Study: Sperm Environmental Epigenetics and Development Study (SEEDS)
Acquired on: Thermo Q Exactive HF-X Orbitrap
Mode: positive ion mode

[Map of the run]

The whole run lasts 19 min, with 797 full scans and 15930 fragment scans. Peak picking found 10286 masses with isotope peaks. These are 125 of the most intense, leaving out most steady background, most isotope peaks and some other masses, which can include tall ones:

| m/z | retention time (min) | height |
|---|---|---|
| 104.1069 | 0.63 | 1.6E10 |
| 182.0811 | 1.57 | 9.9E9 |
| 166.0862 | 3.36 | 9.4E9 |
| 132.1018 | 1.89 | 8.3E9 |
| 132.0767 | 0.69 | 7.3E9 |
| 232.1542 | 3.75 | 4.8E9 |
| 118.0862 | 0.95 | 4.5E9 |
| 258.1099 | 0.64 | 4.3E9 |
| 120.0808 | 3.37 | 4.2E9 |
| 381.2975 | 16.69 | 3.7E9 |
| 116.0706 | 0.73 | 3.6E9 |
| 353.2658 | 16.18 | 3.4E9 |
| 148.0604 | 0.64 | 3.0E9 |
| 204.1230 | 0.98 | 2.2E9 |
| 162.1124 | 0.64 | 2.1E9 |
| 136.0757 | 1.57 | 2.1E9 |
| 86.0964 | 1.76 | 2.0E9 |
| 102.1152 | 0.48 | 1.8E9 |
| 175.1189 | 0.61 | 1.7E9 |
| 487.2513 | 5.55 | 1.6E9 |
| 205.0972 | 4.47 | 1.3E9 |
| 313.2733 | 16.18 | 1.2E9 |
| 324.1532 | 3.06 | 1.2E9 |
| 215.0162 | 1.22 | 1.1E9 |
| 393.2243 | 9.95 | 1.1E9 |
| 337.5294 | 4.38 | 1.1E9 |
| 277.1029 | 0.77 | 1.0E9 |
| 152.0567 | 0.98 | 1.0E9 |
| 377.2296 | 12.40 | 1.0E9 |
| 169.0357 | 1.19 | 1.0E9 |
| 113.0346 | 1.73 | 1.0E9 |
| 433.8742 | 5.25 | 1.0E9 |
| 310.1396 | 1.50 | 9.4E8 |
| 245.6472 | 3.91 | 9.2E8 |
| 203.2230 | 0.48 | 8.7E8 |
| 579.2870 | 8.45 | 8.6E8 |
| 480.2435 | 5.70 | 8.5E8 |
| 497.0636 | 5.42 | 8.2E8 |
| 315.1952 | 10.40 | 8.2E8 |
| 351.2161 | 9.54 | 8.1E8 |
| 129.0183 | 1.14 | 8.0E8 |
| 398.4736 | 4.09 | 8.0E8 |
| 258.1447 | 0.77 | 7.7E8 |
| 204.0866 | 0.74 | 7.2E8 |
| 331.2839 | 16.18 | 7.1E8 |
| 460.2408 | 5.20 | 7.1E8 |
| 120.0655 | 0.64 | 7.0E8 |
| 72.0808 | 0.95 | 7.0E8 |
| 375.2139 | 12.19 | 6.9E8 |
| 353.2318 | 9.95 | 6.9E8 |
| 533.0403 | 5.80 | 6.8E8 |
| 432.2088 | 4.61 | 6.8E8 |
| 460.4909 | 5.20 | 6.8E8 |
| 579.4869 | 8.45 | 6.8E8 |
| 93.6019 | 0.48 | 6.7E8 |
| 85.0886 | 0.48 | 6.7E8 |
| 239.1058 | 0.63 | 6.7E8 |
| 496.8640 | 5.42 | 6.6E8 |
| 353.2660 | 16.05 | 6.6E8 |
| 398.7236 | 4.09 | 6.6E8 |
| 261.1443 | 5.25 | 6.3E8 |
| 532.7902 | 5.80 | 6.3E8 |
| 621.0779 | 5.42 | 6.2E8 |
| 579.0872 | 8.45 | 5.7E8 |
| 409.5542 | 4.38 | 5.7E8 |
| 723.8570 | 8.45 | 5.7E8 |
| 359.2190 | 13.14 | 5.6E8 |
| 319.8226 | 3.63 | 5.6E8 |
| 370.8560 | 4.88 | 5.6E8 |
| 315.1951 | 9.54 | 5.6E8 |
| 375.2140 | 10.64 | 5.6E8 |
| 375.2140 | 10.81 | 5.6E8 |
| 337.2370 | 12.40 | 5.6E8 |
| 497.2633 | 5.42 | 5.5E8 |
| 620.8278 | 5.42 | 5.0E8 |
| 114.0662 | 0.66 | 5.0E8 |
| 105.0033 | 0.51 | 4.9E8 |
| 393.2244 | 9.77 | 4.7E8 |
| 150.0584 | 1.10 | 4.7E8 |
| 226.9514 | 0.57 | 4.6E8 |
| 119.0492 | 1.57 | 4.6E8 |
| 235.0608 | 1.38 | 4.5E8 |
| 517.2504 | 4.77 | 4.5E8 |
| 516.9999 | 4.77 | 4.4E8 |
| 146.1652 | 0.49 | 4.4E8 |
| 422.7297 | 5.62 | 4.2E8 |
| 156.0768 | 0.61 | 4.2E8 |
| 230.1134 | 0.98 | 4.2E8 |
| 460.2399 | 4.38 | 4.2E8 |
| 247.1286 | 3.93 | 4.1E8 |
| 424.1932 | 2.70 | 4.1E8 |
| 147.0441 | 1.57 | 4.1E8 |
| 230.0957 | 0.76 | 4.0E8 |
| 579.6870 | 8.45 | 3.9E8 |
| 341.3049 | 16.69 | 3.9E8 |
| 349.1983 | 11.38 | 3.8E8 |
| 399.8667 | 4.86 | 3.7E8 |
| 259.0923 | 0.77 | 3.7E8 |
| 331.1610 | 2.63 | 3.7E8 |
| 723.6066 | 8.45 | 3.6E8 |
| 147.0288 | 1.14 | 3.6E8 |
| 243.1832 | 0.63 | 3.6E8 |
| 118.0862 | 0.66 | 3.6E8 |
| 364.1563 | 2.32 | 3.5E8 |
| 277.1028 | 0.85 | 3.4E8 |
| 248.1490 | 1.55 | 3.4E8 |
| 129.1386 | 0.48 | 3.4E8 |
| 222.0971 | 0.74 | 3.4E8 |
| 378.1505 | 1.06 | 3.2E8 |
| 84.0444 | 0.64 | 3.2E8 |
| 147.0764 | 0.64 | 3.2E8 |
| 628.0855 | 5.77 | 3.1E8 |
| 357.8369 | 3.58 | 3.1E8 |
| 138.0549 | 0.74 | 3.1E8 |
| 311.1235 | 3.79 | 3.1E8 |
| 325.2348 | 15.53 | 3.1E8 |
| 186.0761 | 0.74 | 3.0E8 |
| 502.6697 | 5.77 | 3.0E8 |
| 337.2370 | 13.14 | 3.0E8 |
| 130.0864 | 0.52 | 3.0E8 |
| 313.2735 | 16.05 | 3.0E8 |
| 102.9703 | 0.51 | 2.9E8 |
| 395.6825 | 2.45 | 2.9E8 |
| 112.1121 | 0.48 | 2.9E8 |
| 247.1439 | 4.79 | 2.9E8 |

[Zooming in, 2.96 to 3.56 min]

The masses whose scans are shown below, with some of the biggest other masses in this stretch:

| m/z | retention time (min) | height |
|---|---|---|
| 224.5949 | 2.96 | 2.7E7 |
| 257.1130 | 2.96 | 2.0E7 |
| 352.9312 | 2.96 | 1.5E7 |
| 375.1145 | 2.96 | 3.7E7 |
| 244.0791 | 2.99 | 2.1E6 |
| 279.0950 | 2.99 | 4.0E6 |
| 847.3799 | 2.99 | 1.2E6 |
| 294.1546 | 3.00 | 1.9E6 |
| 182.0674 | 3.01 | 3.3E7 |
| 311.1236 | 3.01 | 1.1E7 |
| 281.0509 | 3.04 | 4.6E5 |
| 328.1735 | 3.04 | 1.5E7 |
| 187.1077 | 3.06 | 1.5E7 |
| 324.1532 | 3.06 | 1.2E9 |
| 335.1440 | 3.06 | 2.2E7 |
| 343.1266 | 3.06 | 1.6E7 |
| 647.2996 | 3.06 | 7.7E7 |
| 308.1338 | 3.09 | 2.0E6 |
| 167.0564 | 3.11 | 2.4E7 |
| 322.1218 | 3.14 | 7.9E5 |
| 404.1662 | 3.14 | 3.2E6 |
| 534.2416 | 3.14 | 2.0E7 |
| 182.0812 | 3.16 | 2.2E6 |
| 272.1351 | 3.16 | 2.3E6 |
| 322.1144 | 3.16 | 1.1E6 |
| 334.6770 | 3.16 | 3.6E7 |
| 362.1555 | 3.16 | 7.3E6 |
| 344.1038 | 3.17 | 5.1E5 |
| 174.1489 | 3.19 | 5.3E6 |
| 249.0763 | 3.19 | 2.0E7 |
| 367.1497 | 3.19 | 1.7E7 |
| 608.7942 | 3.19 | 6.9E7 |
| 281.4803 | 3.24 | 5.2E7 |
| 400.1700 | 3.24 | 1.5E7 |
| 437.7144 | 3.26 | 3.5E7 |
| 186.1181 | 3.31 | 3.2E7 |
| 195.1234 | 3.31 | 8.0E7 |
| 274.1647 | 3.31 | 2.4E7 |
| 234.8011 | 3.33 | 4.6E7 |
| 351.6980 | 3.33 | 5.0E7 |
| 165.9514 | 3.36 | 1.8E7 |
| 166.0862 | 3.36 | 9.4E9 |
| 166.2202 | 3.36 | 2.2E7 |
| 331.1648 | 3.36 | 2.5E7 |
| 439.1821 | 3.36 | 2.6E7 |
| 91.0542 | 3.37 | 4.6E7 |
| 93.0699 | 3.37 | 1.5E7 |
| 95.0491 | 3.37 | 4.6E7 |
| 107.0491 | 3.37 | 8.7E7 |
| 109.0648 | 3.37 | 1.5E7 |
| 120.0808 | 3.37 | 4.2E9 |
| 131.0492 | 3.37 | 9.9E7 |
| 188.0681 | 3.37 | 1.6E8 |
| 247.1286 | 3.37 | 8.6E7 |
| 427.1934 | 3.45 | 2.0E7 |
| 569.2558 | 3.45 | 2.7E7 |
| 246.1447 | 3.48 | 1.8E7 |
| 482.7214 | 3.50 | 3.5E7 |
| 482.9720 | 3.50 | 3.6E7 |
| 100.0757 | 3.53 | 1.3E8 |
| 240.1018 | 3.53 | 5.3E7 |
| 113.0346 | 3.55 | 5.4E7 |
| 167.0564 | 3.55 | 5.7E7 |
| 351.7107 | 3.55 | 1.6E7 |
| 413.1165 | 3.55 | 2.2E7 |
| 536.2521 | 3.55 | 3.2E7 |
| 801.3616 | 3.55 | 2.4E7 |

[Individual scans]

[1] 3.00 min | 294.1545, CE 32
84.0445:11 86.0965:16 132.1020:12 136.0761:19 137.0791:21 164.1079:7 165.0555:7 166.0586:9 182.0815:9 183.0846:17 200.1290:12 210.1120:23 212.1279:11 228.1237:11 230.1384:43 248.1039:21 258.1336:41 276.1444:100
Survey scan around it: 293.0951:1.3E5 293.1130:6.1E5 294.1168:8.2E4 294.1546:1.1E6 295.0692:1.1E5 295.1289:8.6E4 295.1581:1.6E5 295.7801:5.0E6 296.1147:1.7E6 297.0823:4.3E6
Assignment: Likely formula C12H23NO7 ([M+H]+, ion C12H24NO7+). (p = 0.99).
Chance of each structure for C12H23NO7 [M+H]+:
  CC(C)CC(NC(C=O)C(O)C(O)C(O)CO)C(=O)O, p=0.11
  CCC(C)C(NC(C=O)C(O)C(O)C(O)CO)C(=O)O (in silico), p=0.05
  CC(C)CC(NCC(=O)C(O)C(O)C(O)CO)C(=O)O, p=0.05
  CC(C)CC(N)C(=O)OCC(=O)C(O)C(O)C(O)CO, p=0.04
  CC(C)CC(N)C(=O)OC(C=O)C(O)C(O)C(O)CO, p=0.04
  none of these, p=0.71
Annotated peaks:
  84.0445 = C4H6NO+
  86.0965 = C5H12N+
  132.1020 = C6H14NO2+ (loss of C6H10O5)
  136.0761 = C8H10NO+
  164.1079 = C10H14NO+
  165.0555 = C9H9O3+
  182.0815 = C9H12NO3+
  200.1290 = C10H18NO3+ (loss of C2H6O4)
  210.1120 = C11H16NO3+
  212.1279 = C11H18NO3+
  228.1237 = C11H18NO4+
  230.1384 = C11H20NO4+ (loss of CH2O2 + H2O)
  258.1336 = C12H20NO5+ (loss of 2 H2O)
  276.1444 = C12H22NO6+ (loss of H2O)

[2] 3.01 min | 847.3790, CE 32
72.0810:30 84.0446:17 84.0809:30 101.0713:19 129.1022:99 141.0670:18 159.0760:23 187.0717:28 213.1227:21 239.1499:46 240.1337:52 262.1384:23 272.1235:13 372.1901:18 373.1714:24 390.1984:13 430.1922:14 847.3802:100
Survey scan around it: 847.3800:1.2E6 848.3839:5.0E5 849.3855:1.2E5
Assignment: Likely formula C33H54N10O16 ([M+H]+, ion C33H55N10O16+). (p = 0.84). Class: Carboxylic acids and derivatives.
Annotated peaks:
  72.0810 = C4H10N+
  84.0446 = C4H6NO+
  84.0809 = C5H10N+
  101.0713 = C4H9N2O+
  129.1022 = C6H13N2O+
  159.0760 = C6H11N2O3+
  187.0717 = C7H11N2O4+
  213.1227 = C10H17N2O3+
  240.1337 = C11H18N3O3+
  272.1235 = C11H18N3O5+
  372.1901 = C16H22N9O2+
  847.3802 = C33H55N10O16+ precursor

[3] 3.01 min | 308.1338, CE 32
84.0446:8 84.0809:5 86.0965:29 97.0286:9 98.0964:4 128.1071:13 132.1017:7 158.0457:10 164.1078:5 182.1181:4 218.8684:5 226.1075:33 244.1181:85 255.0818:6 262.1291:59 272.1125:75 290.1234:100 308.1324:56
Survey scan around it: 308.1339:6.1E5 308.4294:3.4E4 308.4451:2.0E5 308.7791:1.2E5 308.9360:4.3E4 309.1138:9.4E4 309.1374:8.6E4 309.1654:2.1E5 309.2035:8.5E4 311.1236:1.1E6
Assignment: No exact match. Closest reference: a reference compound, CC(C)CC(NC(C=O)C(O)C(O)C(O)CO)C(=O)O ([M+H]+ 294.1547), shifted by +13.9793 (+O -H2). So [M+H]+ of C12H21NO8. The formula is firmer than the structure.
Annotated peaks:
  84.0446 = C4H6NO+
  86.0965 = C5H12N+
  97.0286 = C5H5O2+
  128.1071 = C7H14NO+ (loss of C5H8O7)
  132.1017 = C6H14NO2+ (loss of C6H8O6)
  158.0457 = C6H8NO4+ (loss of C6H14O4)
  164.1078 = C10H14NO+
  182.1181 = C10H16NO2+ (loss of C2H6O6)
  226.1075 = C11H16NO4+
  244.1181 = C11H18NO5+ (loss of CH2O2 + H2O)
  262.1291 = C11H20NO6+ (loss of CH2O2)
  272.1125 = C12H18NO6+ (loss of 2 H2O)
  290.1234 = C12H20NO7+ (loss of H2O)
  308.1324 = C12H22NO8+ precursor

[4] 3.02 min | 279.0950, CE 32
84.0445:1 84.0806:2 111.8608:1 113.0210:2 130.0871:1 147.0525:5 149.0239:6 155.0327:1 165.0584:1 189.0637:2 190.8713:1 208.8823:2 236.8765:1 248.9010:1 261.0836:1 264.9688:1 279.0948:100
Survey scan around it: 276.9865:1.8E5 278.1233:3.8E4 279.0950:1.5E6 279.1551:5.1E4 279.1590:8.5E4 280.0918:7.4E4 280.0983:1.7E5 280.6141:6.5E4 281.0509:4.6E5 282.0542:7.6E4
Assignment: Likely formula C11H16N2O5 ([M+Na]+, ion C11H16N2NaO5+). (p = 0.94).
Chance of each structure for C11H16N2O5 [M+Na]+:
  1-(beta-Ribofuranosyl)-1,4-dihydronicotinamide, NC(=O)C1=CN(C2OC(CO)C(O)C2O)C=CC1, p=0.34
  O=C(NC1OC(CO)C(O)C1O)C1C=NC=CC1, p=0.16
  NC(=O)C1(C2OC(CO)C(O)C2O)C=CC=CN1, p=0.12
  none of these, p=0.38
Annotated peaks:
  84.0445 = C4H6NO+ (loss of C7H10NNaO4)
  84.0806 = C5H10N+ (loss of C6H6NNaO5)
  113.0210 = C3H6NaO3+ (loss of C8H10N2O2)
  130.0871 = C6H12NO2+ (loss of C5H4NNaO3)
  147.0525 = C6H8N2NaO+ (loss of C5H8O4)
  149.0239 = C8H5O3+
  189.0637 = C8H10N2NaO2+ (loss of C3H6O3)
  279.0948 = C11H16N2NaO5+ precursor

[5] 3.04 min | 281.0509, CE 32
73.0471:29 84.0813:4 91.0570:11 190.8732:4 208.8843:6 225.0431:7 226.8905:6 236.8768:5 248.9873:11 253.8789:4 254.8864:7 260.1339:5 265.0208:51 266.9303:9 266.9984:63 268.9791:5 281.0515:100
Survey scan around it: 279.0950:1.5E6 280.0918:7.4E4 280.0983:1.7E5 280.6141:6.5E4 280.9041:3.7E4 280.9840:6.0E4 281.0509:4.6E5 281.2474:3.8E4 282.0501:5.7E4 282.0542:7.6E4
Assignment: Reads as siloxane background ion. (p = 0.95)

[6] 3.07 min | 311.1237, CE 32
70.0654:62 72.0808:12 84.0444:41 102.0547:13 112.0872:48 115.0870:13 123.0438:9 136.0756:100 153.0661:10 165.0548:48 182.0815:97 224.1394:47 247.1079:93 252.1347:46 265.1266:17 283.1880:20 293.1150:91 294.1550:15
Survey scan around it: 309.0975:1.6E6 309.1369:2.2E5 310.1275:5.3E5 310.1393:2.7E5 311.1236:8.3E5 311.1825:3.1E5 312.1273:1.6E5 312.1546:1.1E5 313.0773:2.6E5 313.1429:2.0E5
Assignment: Tentative: alpha-Glutamyl-Tyrosine (C14H18N2O6, [M+H]+), NC(CCC(=O)O)C(O)=NC(Cc1ccc(O)cc1)C(=O)O, or a close isomer.
Annotated peaks:
  84.0444 = C4H6NO+
  102.0547 = C4H8NO2+
  136.0756 = C8H10NO+ (loss of C6H9NO5)
  153.0661 = C7H9N2O2+ (loss of C7H10O4)
  165.0548 = C9H9O3+ (loss of C5H10N2O3)
  182.0815 = C9H12NO3+ (loss of C5H7NO3)
  247.1079 = C13H15N2O3+ (loss of CH2O2 + H2O)

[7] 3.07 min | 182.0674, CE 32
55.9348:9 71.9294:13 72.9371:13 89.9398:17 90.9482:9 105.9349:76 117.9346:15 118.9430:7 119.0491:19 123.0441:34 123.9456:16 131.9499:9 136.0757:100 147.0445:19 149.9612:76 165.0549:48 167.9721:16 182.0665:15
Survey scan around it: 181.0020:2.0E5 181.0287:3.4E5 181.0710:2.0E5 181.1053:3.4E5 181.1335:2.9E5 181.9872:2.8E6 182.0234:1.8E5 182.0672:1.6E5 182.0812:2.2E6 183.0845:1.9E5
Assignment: Ion formula C6H8N5O2+; adduct and structure open. This scan alone may not settle the call. Much of the strong signal is not assigned to this ion. The spectrum may be mixed.

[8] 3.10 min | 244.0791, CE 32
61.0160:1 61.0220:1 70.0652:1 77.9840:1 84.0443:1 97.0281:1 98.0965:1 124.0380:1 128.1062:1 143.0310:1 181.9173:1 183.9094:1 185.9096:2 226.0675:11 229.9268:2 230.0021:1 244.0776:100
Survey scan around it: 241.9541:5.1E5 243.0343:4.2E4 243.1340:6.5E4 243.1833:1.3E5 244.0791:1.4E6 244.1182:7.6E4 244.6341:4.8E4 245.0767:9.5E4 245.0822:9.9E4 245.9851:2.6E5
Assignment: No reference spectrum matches. No formula scored well. By mass alone: 84.0443 C4H6NO+, 70.0652 C4H8N+.

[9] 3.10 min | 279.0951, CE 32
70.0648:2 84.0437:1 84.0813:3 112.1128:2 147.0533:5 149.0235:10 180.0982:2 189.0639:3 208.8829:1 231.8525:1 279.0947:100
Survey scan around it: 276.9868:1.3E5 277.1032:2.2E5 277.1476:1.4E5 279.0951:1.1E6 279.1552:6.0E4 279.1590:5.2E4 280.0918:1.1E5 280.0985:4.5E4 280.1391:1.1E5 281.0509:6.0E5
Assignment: Ion formula C11H16N2NaO5+; adduct and structure open. This scan alone may not settle the call. (p = 0.91).
Chance of each structure for C11H16N2O5 [M+Na]+:
  1-(beta-Ribofuranosyl)-1,4-dihydronicotinamide, NC(=O)C1=CN(C2OC(CO)C(O)C2O)C=CC1, p=0.33
  O=C(NC1OC(CO)C(O)C1O)C1C=CC=NC1, p=0.09
  C=C1NC(=O)C(C)=CN1C1OC(CO)C(O)C1O, p=0.06
  none of these, p=0.52
Annotated peaks:
  70.0648 = C4H8N+
  84.0437 = C4H6NO+ (loss of C7H10NNaO4)
  84.0813 = C5H10N+ (loss of C6H6NNaO5)
  112.1128 = C7H14N+ (loss of C4H2NNaO5)
  147.0533 = C6H8N2NaO+ (loss of C5H8O4)
  149.0235 = C8H5O3+
  189.0639 = C8H10N2NaO2+ (loss of C3H6O3)
  279.0947 = C11H16N2NaO5+ precursor

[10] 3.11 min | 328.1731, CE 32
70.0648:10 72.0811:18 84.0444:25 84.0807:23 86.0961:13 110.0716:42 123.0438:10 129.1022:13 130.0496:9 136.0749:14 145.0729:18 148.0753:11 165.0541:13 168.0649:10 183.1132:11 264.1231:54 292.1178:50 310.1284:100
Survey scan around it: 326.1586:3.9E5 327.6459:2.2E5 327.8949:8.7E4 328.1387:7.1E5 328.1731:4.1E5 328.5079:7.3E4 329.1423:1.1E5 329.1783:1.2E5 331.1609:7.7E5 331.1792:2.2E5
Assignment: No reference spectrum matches. No formula scored well. By mass alone: 130.0496 C5H8NO3+, 129.1022 C6H13N2O+, 123.0438 C7H7O2+, 110.0716 C5H8N3+, 86.0961 C5H12N+, 84.0807 C5H10N+, 84.0444 C4H6NO+, 72.0811 C4H10N+, 70.0648 C4H8N+. Commonly read as 110.0716 (histidine immonium), 84.0807 (lysine or pipecolate immonium), 84.0444 (glutamate or glutamine fragment), though other structures fit. The spectrum may be mixed.

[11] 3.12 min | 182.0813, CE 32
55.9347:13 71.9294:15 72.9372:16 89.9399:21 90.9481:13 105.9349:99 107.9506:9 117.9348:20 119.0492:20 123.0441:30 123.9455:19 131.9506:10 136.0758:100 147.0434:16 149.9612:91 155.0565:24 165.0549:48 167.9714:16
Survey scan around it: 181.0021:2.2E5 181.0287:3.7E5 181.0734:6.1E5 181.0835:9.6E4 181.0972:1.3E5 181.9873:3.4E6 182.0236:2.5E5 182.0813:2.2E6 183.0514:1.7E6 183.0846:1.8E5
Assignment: Ion formula C9H12NO3+; adduct and structure open. This scan alone may not settle the call. Much of the strong signal is not assigned to this ion. The spectrum may be mixed.

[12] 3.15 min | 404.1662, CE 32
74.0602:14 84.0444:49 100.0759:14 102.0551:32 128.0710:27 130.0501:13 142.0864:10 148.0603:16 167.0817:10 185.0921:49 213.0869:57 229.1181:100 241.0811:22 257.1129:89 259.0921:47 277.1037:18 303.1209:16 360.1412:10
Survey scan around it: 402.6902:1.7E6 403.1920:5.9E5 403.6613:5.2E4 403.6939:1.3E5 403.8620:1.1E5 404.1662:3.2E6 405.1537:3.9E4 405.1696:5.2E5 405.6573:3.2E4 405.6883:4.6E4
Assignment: Likely formula C16H25N3O9 ([M+H]+, ion C16H26N3O9+). (p = 0.77).
Annotated peaks:
  74.0602 = C3H8NO+
  84.0444 = C4H6NO+
  100.0759 = C5H10NO+
  102.0551 = C4H8NO2+
  128.0710 = C6H10NO2+
  130.0501 = C5H8NO3+
  142.0864 = C7H12NO2+
  148.0603 = C5H10NO4+
  167.0817 = C8H11N2O2+
  185.0921 = C8H13N2O3+
  213.0869 = C9H13N2O4+ (loss of C7H13NO5)
  229.1181 = C10H17N2O4+ (loss of C6H9NO5)
  241.0811 = C10H13N2O5+ (loss of C6H13NO4)
  257.1129 = C11H17N2O5+ (loss of C5H9NO4)
  259.0921 = C10H15N2O6+ (loss of C6H11NO3)
  277.1037 = C10H17N2O7+ (loss of C6H9NO2)
  303.1209 = C15H17N3O4+•
  360.1412 = C14H22N3O8+ (loss of C2H4O)

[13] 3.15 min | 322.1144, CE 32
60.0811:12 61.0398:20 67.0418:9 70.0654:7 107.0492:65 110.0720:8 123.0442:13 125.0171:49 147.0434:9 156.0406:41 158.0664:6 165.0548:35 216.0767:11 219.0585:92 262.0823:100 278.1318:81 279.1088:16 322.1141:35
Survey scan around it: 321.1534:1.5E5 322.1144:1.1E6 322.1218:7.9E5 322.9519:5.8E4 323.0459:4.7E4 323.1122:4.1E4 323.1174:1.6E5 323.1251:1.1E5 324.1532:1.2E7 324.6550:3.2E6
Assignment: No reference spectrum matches. No formula scored well. Precursor loses HNCO to 279.1088. By mass alone: 123.0442 C7H7O2+, 107.0492 C7H7O+, 70.0654 C4H8N+, 60.0811 C3H10N+.

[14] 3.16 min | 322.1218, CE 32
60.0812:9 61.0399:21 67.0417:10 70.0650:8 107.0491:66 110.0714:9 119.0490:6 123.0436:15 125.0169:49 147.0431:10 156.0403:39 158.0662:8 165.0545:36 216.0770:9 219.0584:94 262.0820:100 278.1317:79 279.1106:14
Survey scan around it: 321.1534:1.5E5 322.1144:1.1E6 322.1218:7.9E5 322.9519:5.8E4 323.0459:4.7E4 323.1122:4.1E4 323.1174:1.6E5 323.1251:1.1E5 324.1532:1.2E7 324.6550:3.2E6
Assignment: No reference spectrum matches. No formula scored well. Precursor loses CO2 to 278.1317. By mass alone: 110.0714 C5H8N3+, 107.0491 C7H7O+, 70.0650 C4H8N+, 60.0812 C3H10N+. The spectrum may be mixed.

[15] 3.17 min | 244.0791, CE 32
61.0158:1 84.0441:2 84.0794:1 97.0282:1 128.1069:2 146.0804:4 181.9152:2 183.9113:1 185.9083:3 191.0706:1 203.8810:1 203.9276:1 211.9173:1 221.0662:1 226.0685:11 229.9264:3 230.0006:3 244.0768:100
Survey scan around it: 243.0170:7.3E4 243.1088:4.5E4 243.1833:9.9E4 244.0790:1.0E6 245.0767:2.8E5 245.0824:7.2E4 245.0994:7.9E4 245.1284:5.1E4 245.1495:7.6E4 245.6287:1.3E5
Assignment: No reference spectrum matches. No formula scored well. Precursor loses H2O to 226.0685. By mass alone: 84.0441 C4H6NO+. Commonly read as 84.0441 (glutamate or glutamine fragment), though other structures fit.

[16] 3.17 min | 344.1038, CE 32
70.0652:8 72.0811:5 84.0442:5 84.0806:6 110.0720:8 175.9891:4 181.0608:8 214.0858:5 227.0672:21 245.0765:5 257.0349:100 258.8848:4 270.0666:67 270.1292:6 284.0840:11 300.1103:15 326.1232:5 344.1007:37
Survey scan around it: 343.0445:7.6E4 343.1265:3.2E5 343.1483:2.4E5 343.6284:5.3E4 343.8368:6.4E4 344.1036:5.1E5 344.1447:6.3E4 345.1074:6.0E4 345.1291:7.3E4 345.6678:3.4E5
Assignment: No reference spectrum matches. Ranked ion formulas (unconfirmed): C15H19N3NaO3S+ 0.33. Precursor loses C2H4O2 to 284.0840. By mass alone: 84.0806 C5H10N+, 70.0652 C4H8N+.

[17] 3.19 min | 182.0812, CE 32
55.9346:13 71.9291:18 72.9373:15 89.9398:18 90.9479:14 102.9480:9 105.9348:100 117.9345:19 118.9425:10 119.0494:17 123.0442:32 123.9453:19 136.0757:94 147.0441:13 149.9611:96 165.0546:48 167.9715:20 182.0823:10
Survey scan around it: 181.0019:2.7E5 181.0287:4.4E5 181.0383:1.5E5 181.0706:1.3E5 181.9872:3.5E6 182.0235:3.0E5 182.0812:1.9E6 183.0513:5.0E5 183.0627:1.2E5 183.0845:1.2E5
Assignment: Ion formula C9H12NO3+; adduct and structure open. This scan alone may not settle the call. Much of the strong signal is not assigned to this ion. The spectrum may be mixed.

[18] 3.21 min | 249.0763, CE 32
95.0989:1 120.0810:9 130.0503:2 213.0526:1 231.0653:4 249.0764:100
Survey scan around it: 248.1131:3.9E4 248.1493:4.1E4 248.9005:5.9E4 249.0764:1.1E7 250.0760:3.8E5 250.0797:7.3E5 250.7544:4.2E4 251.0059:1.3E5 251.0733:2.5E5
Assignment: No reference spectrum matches. Ranked ion formulas (unconfirmed): C11H15ClN2NaO+ 0.18. Precursor loses H2O to 231.0653. By mass alone: 130.0503 C5H8NO3+.

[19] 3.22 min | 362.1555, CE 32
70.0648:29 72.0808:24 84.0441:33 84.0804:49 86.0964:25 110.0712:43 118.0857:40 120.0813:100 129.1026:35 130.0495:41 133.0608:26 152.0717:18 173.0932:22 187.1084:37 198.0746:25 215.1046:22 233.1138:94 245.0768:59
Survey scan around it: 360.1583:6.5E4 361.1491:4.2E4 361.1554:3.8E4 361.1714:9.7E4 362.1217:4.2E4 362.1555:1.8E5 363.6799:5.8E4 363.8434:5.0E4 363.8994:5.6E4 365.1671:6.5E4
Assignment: Likely formula C14H23N3O8 ([M+H]+, ion C14H24N3O8+). (p = 0.94).
Chance of each structure for C14H23N3O8 [M+H]+:
  CC(C)C(NC(=O)C(CC(=O)O)NC(=O)CCC(N)C(=O)O)C(=O)O (in silico), p=0.11
  none of these, p=0.89
Annotated peaks:
  70.0648 = C4H8N+
  72.0808 = C4H10N+
  84.0441 = C4H6NO+
  84.0804 = C5H10N+
  86.0964 = C5H12N+
  110.0712 = C5H8N3+
  118.0857 = C5H12NO2+
  120.0813 = C8H10N+
  129.1026 = C6H13N2O+
  130.0495 = C5H8NO3+
  133.0608 = C4H9N2O3+
  173.0932 = C7H13N2O3+ (loss of C7H11NO5)
  187.1084 = C8H15N2O3+ (loss of C6H9NO5)
  215.1046 = C12H13N3O+•
  233.1138 = C9H17N2O5+ (loss of C5H7NO3)
  245.0768 = C9H13N2O6+ (loss of C5H11NO2)

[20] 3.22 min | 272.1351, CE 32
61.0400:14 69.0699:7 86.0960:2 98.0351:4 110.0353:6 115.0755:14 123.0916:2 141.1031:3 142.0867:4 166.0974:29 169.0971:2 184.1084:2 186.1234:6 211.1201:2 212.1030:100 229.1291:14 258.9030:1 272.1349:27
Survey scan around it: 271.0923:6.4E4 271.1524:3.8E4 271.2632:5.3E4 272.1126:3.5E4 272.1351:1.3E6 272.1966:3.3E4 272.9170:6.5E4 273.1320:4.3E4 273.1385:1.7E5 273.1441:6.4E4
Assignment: Ion formula probably C10H18N5O4+. (p = 0.71).
Annotated peaks:
  69.0699 = C5H9+
  98.0351 = C3H4N3O+ (loss of C7H14N2O3)
  110.0353 = C4H4N3O+ (loss of C6H14N2O3)
  115.0755 = C6H11O2+ (loss of C4H7N5O2)
  142.0867 = C7H12NO2+ (loss of C3H6N4O2)
  166.0974 = C8H12N3O+ (loss of C2H6N2O3)
  186.1234 = C8H16N3O2+ (loss of C2H2N2O2)
  212.1030 = C9H14N3O3+ (loss of CH4N2O)
  229.1291 = C9H17N4O3+ (loss of HNCO)
  272.1349 = C10H18N5O4+ precursor

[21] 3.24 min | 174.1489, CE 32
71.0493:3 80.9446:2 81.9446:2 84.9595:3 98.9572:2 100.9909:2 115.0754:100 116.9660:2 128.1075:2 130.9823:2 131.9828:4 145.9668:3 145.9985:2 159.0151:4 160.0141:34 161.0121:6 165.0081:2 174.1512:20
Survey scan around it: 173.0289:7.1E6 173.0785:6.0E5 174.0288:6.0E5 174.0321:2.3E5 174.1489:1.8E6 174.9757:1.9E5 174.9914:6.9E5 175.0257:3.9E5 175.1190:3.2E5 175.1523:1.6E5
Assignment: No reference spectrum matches. No formula scored well. Precursor loses C3H9N to 115.0754. By mass alone: 115.0754 C6H11O2+.

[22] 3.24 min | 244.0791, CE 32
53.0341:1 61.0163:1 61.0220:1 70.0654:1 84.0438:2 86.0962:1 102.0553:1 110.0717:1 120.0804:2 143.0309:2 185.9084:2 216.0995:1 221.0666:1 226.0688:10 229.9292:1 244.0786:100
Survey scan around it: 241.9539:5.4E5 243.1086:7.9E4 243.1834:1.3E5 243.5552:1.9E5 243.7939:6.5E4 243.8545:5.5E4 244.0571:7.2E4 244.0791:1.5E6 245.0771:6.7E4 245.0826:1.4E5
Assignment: Likely formula C8H15NO6 ([M+Na]+, ion C8H15NNaO6+). (p = 0.93). Class: Organooxygen compounds. This scan alone may not settle the call.
Annotated peaks:
  70.0654 = C4H8N+ (loss of C4H7NaO6)
  84.0438 = C4H6NO+ (loss of C4H9NaO5)
  86.0962 = C5H12N+ (loss of C3H3NaO6)
  102.0553 = C4H8NO2+ (loss of C4H7NaO4)
  143.0309 = C4H8NaO4+ (loss of C4H7NO2)
  226.0688 = C8H13NNaO5+ (loss of H2O)
  244.0786 = C8H15NNaO6+ precursor

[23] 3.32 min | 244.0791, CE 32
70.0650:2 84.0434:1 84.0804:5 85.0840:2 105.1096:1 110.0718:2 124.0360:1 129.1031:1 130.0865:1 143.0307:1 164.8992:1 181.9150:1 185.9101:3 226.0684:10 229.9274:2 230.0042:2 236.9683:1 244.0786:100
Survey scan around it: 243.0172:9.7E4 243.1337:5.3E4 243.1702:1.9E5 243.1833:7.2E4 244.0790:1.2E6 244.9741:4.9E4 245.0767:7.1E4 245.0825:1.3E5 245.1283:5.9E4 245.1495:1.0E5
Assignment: Ion formula probably C8H15NNaO6+. (p = 0.83).
Annotated peaks:
  70.0650 = C4H8N+ (loss of C4H7NaO6)
  84.0804 = C5H10N+ (loss of C3H5NaO6)
  124.0360 = C4H7NNaO2+ (loss of C4H8O4)
  130.0865 = C6H12NO2+ (loss of C2H3NaO4)
  143.0307 = C4H8NaO4+ (loss of C4H7NO2)
  226.0684 = C8H13NNaO5+ (loss of H2O)
  244.0786 = C8H15NNaO6+ precursor

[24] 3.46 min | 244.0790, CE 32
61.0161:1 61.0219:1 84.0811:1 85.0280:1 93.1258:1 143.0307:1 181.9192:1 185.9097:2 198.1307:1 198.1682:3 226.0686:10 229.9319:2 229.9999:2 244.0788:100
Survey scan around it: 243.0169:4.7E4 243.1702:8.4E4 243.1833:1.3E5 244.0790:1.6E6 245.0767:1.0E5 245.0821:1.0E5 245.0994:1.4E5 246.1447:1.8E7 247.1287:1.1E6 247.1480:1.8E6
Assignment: Likely formula C8H15NO6 ([M+Na]+, ion C8H15NNaO6+). (p = 0.96).
Annotated peaks:
  84.0811 = C5H10N+ (loss of C3H5NaO6)
  85.0280 = C4H5O2+ (loss of C4H10NNaO4)
  143.0307 = C4H8NaO4+ (loss of C4H7NO2)
  226.0686 = C8H13NNaO5+ (loss of H2O)
  244.0788 = C8H15NNaO6+ precursor

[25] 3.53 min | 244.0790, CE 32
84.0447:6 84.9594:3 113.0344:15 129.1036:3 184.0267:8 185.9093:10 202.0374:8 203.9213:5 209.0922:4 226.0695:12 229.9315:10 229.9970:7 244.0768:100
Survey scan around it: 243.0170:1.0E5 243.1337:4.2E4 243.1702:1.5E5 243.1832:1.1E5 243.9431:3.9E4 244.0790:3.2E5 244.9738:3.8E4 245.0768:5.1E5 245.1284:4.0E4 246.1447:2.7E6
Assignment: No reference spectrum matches. No formula scored well. Precursor loses H2O to 226.0695. By mass alone: 113.0344 C4H5N2O2+, 84.0447 C4H6NO+. Commonly read as 84.0447 (glutamate or glutamine fragment), though other structures fit.

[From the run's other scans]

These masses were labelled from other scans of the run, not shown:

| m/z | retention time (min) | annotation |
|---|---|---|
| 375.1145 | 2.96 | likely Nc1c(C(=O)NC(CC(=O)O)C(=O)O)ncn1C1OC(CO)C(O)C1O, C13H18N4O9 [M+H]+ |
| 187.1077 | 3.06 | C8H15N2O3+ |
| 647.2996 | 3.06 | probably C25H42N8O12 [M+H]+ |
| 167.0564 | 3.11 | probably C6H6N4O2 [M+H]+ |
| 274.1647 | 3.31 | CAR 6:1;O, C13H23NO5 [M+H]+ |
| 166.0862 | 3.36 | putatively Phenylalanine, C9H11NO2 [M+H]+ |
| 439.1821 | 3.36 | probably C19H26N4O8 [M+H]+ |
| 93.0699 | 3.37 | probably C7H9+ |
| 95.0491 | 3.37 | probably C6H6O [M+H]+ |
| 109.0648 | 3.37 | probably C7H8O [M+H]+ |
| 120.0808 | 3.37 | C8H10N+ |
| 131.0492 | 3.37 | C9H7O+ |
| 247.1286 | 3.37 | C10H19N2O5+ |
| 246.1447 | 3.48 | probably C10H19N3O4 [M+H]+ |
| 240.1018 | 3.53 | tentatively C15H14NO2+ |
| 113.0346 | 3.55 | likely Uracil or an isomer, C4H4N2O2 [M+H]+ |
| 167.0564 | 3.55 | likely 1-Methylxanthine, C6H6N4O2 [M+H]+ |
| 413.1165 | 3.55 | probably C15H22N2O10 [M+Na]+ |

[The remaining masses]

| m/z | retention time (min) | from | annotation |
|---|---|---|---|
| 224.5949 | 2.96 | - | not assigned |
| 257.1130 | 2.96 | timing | probably [M+H]+ of the molecule that gives 279.0950 (C11H16N2O5) |
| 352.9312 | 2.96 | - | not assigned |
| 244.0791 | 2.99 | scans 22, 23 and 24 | probably C8H15NO6 [M+Na]+ |
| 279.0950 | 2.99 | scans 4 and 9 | probably C11H16N2O5 [M+Na]+ |
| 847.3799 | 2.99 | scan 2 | probably C33H54N10O16 [M+H]+ |
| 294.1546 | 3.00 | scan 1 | probably C12H23NO7 [M+H]+ |
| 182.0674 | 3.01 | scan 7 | probably C6H8N5O2+ (the spectrum may be mixed) |
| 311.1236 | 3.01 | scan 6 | tentatively alpha-Glutamyl-Tyrosine or an isomer, C14H18N2O6 [M+H]+ |
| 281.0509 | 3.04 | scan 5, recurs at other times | probably a siloxane background ion (perhaps background, or a peak's tail) |
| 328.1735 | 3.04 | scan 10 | not assigned |
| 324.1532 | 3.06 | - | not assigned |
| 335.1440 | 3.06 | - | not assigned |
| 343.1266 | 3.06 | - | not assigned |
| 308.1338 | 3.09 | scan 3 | probably C12H21NO8 [M+H]+ |
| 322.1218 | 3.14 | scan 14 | not assigned |
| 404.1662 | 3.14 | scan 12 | probably C16H25N3O9 [M+H]+ |
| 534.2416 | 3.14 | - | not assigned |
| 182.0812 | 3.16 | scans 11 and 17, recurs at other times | probably C9H12NO3+ (the spectrum may be mixed) (perhaps background, or a peak's tail) |
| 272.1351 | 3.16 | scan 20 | tentatively C10H18N5O4+ |
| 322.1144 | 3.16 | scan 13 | not assigned |
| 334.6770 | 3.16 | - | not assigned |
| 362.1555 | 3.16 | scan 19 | probably C14H23N3O8 [M+H]+ |
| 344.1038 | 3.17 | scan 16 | not assigned |
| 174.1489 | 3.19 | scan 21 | not assigned |
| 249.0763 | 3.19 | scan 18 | not assigned |
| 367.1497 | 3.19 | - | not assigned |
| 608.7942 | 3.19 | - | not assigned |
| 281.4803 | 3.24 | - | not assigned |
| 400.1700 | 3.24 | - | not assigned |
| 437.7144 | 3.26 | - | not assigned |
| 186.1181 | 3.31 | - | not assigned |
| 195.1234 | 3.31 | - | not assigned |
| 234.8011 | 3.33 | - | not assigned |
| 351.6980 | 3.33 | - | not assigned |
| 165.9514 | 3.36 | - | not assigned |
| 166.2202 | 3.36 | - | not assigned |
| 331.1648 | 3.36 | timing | probably [2M+H]+ of the molecule that gives 166.0862 (putatively Phenylalanine) |
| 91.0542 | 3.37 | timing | probably [M+H-H2O]+ of the molecule that gives 109.0648 (C7H8O) |
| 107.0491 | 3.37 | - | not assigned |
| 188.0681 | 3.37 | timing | probably [M+Na]+ of the molecule that gives 166.0862 (putatively Phenylalanine) |
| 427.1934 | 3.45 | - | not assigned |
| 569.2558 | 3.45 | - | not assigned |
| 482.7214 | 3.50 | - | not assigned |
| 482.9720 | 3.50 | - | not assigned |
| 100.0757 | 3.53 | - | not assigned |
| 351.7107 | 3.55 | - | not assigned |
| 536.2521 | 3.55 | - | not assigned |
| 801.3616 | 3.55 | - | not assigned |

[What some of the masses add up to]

- At 2.99 min, 2 masses probably come from one molecule, C11H16N2O5: 279.0950 [M+Na]+ and 257.1130 [M+H]+.
- At 3.36 min, 3 masses probably come from one molecule, putatively Phenylalanine (C9H11NO2): 166.0862 [M+H]+, 188.0681 [M+Na]+ and 331.1648 [2M+H]+.
- At 3.37 min, 2 masses probably come from one molecule, C7H8O: 109.0648 [M+H]+ and 91.0542 [M+H-H2O]+.